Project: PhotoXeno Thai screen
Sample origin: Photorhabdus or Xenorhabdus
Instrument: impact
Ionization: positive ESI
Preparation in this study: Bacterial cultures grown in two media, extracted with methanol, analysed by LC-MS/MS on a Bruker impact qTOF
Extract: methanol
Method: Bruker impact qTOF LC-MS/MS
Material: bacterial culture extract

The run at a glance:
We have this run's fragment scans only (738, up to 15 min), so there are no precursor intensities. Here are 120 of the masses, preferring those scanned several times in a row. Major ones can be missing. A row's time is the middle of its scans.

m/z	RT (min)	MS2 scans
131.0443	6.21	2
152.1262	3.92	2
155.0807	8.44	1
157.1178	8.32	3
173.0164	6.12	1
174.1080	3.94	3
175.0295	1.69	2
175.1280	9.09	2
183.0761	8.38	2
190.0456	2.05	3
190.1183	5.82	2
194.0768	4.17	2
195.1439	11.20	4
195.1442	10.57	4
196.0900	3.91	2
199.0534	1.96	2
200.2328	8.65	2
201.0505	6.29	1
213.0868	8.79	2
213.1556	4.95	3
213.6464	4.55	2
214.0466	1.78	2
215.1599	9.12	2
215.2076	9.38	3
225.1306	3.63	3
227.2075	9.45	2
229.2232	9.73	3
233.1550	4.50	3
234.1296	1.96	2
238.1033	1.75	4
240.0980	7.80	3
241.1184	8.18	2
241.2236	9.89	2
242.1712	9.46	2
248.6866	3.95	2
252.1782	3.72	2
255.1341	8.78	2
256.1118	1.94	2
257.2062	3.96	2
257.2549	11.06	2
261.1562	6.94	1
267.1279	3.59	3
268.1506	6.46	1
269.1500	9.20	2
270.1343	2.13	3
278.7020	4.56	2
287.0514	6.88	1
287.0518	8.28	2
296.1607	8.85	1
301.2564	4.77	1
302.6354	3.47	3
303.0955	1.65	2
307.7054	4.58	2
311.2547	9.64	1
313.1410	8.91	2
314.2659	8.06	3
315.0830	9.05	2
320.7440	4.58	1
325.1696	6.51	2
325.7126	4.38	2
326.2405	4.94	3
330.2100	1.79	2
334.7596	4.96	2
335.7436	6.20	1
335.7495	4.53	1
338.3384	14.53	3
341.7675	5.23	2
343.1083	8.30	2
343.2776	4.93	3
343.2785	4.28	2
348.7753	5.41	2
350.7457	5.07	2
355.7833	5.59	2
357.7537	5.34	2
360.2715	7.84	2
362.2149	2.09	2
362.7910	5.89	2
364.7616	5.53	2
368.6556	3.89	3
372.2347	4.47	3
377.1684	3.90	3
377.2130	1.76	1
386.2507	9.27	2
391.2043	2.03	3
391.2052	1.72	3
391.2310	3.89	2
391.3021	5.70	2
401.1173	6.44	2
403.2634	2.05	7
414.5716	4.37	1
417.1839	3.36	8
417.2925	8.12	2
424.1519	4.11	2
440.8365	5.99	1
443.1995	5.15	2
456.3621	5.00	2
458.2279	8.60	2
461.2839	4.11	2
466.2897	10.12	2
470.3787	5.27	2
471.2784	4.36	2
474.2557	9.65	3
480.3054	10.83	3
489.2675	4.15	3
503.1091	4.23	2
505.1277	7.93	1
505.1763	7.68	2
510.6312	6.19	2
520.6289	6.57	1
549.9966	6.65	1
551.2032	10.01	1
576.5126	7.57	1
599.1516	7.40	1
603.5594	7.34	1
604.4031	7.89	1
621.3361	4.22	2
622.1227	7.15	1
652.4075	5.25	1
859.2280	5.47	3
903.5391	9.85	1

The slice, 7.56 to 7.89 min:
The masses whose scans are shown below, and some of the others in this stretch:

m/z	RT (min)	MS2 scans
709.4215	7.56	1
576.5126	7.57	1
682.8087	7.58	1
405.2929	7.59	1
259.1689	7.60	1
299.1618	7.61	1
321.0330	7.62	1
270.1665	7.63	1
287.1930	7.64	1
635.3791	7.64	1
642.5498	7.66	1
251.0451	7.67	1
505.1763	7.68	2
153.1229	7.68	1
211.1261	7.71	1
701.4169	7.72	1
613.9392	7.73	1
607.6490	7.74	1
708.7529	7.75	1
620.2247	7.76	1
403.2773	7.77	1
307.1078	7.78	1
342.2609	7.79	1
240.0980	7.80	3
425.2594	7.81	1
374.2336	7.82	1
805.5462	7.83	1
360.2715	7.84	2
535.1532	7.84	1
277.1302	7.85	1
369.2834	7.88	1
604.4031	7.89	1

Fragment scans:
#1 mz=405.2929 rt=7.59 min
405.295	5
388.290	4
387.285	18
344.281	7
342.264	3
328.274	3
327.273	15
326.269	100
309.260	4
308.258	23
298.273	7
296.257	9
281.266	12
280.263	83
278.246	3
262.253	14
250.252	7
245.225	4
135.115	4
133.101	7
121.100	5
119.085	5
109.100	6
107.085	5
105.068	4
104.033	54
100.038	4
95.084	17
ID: C20H41N2O6+; most likely C20H40N2O6 as [M+H]+. No structure assigned. (p = 0.77).
Annotated peaks:
95.084 C7H11+
104.033 C3H6NO3+
107.085 C8H11+
109.100 C8H13+
119.085 C9H11+
121.100 C9H13+
133.101 C10H13+
135.115 C10H15+
250.252 C17H32N+
262.253 C18H32N+
280.263 C18H34NO+
296.257 C18H34NO2+
298.273 C18H36NO2+
308.258 C19H34NO2+
326.269 C19H36NO3+ (CH5NO3 lost)
344.281 C19H38NO4+ (CH3NO2 lost)
387.285 C20H39N2O5+ (H2O lost)
405.295 precursor

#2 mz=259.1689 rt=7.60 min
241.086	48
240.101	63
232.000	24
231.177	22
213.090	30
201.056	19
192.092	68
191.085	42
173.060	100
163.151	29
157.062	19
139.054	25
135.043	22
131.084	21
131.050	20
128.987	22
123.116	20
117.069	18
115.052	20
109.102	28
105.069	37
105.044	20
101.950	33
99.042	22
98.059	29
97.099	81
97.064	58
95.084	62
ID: Tentative composition C17H23O2+. This scan alone may not settle the call.

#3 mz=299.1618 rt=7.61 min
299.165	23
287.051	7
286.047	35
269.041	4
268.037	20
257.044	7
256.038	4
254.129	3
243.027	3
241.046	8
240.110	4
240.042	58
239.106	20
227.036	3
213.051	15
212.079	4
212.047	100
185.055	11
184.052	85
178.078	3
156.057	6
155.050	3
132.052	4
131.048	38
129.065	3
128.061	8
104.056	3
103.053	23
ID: Likely calcium adduct ion: CaC13H27N2O3+. (p = 0.62)

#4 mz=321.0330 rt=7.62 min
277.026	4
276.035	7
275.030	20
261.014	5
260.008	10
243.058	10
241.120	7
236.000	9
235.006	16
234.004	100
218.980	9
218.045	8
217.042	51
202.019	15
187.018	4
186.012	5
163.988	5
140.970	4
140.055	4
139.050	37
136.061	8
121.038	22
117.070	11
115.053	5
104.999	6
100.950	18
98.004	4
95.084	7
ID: C14H13N2O3S2+; most likely C14H12N2O3S2 as [M+H]+. No structure assigned. (p = 0.77).
Chance of each structure for C14H12N2O3S2 [M+H]+:
COc1ccccc1-c1nc(C2=NC(C(=O)O)CS2)cs1 (in silico) (0.13)
something else (0.87)
Annotated peaks:
98.004 C4H4NS+
100.950 C3HS2+
104.999 C3H5O2S+
115.053 C9H7+
117.070 C9H9+
121.038 C6H5N2O+
139.050 C6H7N2O2+
217.042 C11H9N2OS+
234.004 C11H8NOS2+ (C3H5NO2 lost)
243.058 C13H11N2OS+ (CH2O2S lost)
261.014 C12H9N2OS2+ (C2H4O2 lost)
275.030 C13H11N2OS2+ (CH2O2 lost)

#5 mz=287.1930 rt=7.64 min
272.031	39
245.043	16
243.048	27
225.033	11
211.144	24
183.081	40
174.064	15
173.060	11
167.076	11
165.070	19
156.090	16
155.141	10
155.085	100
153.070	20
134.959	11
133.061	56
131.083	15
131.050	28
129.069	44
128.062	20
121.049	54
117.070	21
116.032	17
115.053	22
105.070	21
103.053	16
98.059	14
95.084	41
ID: Tentative composition C14H27N2O4+. This scan alone may not settle the call. (p = 0.67).
Chance of each structure for C14H26N2O4 [M+H]+:
Asn-C10:0, CCCCCCCCCC(=O)NC(CC(N)=O)C(=O)O (in silico) (0.07)
something else (0.93)
Annotated peaks:
95.084 C7H11+
98.059 C5H8NO+
103.053 C8H7+
105.070 C8H9+
115.053 C9H7+
116.032 C4H6NO3+
117.070 C9H9+
121.049 C4H9O4+
129.069 C10H9+
131.083 C10H11+
133.061 C4H9N2O3+
153.070 C12H9+
155.085 C12H11+
155.141 C10H19O+
211.144 C11H19N2O2+ (C3H8O2 lost)

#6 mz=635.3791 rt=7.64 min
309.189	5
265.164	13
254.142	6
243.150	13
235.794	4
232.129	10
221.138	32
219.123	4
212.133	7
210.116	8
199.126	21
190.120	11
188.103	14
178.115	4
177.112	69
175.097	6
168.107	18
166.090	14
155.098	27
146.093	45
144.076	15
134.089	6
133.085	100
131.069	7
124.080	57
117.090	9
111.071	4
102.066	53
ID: [M+H]+ of C28H58O15; probably HO-PEG14-OH, OCCOCCOCCOCCOCCOCCOCCOCCOCCOCCOCCOCCOCCOCCO or a near isomer. (p = 0.88). Class: Organooxygen compounds.
Chance of each structure for C28H58O15 [M+H]+:
HO-PEG14-OH, OCCOCCOCCOCCOCCOCCOCCOCCOCCOCCOCCOCCOCCOCCO (0.43)
something else (0.57)
Annotated peaks:
117.090 C6H13O2+
131.069 C6H11O3+
133.085 C6H13O3+
175.097 C8H15O4+
177.112 C8H17O4+
219.123 C10H19O5+
221.138 C10H21O5+
265.164 C12H25O6+
309.189 C14H29O7+

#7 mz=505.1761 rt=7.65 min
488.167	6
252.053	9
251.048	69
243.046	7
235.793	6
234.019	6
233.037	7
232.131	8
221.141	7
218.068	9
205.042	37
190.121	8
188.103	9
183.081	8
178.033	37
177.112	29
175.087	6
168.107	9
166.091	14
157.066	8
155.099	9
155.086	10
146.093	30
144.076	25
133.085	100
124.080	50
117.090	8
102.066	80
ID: C28H29N2O5S+; most likely C28H28N2O5S as [M+H]+. No structure assigned. This scan alone may not settle the call. (p = 0.75).
Annotated peaks:
117.090 C6H13O2+
157.066 C8H13OS+
175.087 C10H11N2O+
190.121 C12H16NO+
205.042 C10H9N2OS+
232.131 C14H18NO2+
243.046 C14H11O2S+

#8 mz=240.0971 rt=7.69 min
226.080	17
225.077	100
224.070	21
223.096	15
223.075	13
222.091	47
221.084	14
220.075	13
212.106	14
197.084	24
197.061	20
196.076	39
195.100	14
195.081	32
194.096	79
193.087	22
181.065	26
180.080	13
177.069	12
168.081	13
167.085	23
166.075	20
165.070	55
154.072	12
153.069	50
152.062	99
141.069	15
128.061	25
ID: Tentative composition C15H14NO2+. (p = 0.73).
Annotated peaks:
141.069 C11H9+ (C4H5NO2 lost)
153.069 C12H9+ (C3H5NO2 lost)
165.070 C13H9+ (C2H5NO2 lost)
167.085 C13H11+ (C2H3NO2 lost)
168.081 C12H10N+ (C3H4O2 lost)
177.069 C14H9+ (CH5NO2 lost)
180.080 C13H10N+ (C2H4O2 lost)
181.065 C13H9O+ (C2H5NO lost)
194.096 C14H12N+ (CH2O2 lost)
195.081 C14H11O+ (CH3NO lost)
196.076 C13H10NO+ (C2H4O lost)
197.061 C13H9O2+ (C2H5N lost)
212.106 C14H14NO+ (CO lost)
222.091 C15H12NO+ (H2O lost)
223.075 C15H11O2+ (NH3 lost)
224.070 C14H10NO2+ (CH4 lost)

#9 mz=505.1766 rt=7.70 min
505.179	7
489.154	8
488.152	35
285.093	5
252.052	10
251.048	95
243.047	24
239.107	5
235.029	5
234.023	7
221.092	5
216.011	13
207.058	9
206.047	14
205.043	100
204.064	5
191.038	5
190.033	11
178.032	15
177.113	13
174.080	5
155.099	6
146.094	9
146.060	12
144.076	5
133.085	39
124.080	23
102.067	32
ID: C28H29N2O5S+; most likely C28H28N2O5S as [M+H]+. No structure assigned. This scan alone may not settle the call. (p = 0.77).
Annotated peaks:
146.060 C9H8NO+
178.032 C9H8NOS+
190.033 C10H8NOS+
204.064 C11H10NO3+
205.043 C10H9N2OS+
207.058 C10H11N2OS+
216.011 C11H6NO2S+
234.023 C11H8NO3S+
243.047 C14H11O2S+
285.093 C17H17O2S+
488.152 C28H26NO5S+ (NH3 lost)
505.179 precursor

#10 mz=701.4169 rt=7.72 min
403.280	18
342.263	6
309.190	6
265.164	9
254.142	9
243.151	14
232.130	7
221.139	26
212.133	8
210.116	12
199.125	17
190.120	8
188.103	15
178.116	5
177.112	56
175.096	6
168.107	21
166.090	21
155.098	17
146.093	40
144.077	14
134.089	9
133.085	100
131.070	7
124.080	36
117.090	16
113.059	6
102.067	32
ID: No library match. Ranked ion formulas (unconfirmed): C42H55F2N4O3+ 0.25.

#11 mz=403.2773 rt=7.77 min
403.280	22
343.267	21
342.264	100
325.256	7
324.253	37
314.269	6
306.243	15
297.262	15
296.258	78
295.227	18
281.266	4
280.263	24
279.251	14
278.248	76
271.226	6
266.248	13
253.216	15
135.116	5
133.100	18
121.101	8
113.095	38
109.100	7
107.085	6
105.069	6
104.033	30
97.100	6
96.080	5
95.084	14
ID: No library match. Ranked ion formulas (unconfirmed): C20H39N2O6+ 0.19. By mass alone: 104.033 C3H6NO3+, 97.100 C7H13+.

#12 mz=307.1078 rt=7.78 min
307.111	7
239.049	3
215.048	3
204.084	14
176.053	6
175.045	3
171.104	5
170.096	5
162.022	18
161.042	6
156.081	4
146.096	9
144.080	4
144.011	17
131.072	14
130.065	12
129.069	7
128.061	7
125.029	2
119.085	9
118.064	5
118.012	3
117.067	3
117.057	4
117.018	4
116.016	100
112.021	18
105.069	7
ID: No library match. Ranked ion formulas (unconfirmed): C15H19N2O3S+ 0.18.

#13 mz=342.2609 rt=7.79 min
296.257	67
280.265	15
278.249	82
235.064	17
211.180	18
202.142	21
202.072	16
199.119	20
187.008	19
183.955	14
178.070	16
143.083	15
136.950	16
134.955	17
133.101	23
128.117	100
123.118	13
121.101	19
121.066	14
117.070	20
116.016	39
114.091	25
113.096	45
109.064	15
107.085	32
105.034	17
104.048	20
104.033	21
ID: Ion formula C19H36NO4+; adduct and structure open. This scan alone may not settle the call. (p = 0.98).
Annotated peaks:
104.033 C3H6NO3+
104.048 C7H6N+
105.034 C7H5O+
107.085 C8H11+
109.064 C7H9O+
113.096 C7H13O+
114.091 C6H12NO+
117.070 C9H9+
121.101 C9H13+
123.118 C9H15+
133.101 C10H13+
143.083 C11H11+
202.142 C10H20NO3+
278.249 C18H32NO+ (CH2O2 + H2O lost)
280.265 C18H34NO+ (CH2O3 lost)
296.257 C18H34NO2+ (CH2O2 lost)

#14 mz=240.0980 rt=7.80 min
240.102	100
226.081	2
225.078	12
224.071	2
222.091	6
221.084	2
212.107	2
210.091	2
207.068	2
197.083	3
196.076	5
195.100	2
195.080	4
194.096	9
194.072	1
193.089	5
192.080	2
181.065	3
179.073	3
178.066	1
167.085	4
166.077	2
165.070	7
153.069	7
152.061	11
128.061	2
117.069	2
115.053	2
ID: Tentative composition C15H14NO2+. (p = 0.73).
Annotated peaks:
115.053 C9H7+
117.069 C9H9+
153.069 C12H9+ (C3H5NO2 lost)
165.070 C13H9+ (C2H5NO2 lost)
167.085 C13H11+ (C2H3NO2 lost)
181.065 C13H9O+ (C2H5NO lost)
192.080 C14H10N+ (CH4O2 lost)
194.096 C14H12N+ (CH2O2 lost)
195.080 C14H11O+ (CH3NO lost)
196.076 C13H10NO+ (C2H4O lost)
210.091 C14H12NO+ (CH2O lost)
212.107 C14H14NO+ (CO lost)
222.091 C15H12NO+ (H2O lost)
224.071 C14H10NO2+ (CH4 lost)
240.102 precursor

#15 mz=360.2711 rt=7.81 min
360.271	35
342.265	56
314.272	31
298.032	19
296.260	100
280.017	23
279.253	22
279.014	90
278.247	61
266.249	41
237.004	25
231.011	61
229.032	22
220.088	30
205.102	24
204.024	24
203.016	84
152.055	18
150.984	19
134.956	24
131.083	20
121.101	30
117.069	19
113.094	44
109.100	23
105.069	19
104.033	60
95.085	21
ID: Tentative composition C19H38NO5+. (p = 0.58).
Annotated peaks:
95.085 C7H11+
104.033 C3H6NO3+
105.069 C8H9+
109.100 C8H13+
113.094 C7H13O+
117.069 C9H9+
121.101 C9H13+
131.083 C10H11+
152.055 C4H10NO5+
266.249 C17H32NO+ (C2H6O4 lost)
278.247 C18H32NO+
296.260 C18H34NO2+ (CH2O2 + H2O lost)
342.265 C19H36NO4+ (H2O lost)
360.271 precursor

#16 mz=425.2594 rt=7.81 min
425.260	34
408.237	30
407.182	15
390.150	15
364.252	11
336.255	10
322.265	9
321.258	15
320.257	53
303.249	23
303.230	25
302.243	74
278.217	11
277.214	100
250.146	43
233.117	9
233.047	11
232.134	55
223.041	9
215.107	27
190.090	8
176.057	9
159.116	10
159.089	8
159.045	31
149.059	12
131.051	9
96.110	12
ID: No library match. Ranked ion formulas (unconfirmed): C22H37N2O6+ 0.50. Losses from the precursor: NH3 to 408.237.

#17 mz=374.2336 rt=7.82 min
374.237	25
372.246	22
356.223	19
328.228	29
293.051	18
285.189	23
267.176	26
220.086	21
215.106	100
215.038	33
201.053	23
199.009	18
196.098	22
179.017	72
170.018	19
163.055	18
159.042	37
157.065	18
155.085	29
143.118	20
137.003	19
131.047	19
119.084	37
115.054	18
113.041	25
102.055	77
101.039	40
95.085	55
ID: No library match. Formula: undetermined. Losses from the precursor: H2O to 356.223, CH2O2 to 328.228. By mass alone: 102.055 C4H8NO2+.

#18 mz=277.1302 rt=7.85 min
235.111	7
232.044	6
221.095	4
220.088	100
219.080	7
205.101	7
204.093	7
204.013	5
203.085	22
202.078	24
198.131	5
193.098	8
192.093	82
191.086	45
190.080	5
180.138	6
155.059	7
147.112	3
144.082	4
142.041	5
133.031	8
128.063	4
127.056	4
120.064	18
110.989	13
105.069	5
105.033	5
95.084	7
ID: Likely calcium adduct ion: CaC11H25O5+. (p = 0.58)

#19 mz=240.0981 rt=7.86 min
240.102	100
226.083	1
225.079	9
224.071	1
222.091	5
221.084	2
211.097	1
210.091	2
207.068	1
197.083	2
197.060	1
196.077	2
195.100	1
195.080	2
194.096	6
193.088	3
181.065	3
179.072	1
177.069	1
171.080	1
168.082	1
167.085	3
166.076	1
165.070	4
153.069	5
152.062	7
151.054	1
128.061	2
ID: Tentative composition C15H14NO2+. (p = 0.73).
Annotated peaks:
151.054 C12H7+ (C3H7NO2 lost)
153.069 C12H9+ (C3H5NO2 lost)
165.070 C13H9+ (C2H5NO2 lost)
167.085 C13H11+ (C2H3NO2 lost)
168.082 C12H10N+ (C3H4O2 lost)
171.080 C12H11O+ (C3H3NO lost)
177.069 C14H9+ (CH5NO2 lost)
181.065 C13H9O+ (C2H5NO lost)
194.096 C14H12N+ (CH2O2 lost)
195.080 C14H11O+ (CH3NO lost)
197.060 C13H9O2+ (C2H5N lost)
210.091 C14H12NO+ (CH2O lost)
222.091 C15H12NO+ (H2O lost)
224.071 C14H10NO2+ (CH4 lost)
240.102 precursor

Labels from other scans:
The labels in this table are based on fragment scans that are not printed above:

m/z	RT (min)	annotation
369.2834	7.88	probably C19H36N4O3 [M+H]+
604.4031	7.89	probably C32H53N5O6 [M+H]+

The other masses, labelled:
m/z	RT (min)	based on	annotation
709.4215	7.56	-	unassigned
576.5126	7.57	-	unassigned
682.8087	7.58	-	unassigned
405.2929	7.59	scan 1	probably C20H40N2O6 [M+H]+
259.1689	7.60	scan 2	tentatively C17H23O2+
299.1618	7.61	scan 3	probably a calcium adduct ion
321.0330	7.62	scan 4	probably C14H12N2O3S2 [M+H]+
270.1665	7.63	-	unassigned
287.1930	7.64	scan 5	tentatively C14H27N2O4+
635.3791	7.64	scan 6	likely HO-PEG14-OH or an isomer, C28H58O15 [M+H]+, usually a lab contaminant
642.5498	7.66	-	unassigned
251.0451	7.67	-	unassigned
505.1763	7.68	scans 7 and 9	probably C28H28N2O5S [M+H]+
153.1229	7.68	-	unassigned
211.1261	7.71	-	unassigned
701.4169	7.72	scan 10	unassigned
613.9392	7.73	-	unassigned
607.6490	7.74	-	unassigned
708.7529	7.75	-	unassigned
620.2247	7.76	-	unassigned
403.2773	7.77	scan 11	unassigned
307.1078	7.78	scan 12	unassigned
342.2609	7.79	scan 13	probably C19H36NO4+
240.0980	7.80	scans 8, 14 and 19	tentatively C15H14NO2+
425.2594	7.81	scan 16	unassigned
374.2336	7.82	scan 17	unassigned
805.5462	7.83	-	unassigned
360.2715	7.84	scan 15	tentatively C19H38NO5+
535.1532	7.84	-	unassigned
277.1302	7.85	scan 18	probably a calcium adduct ion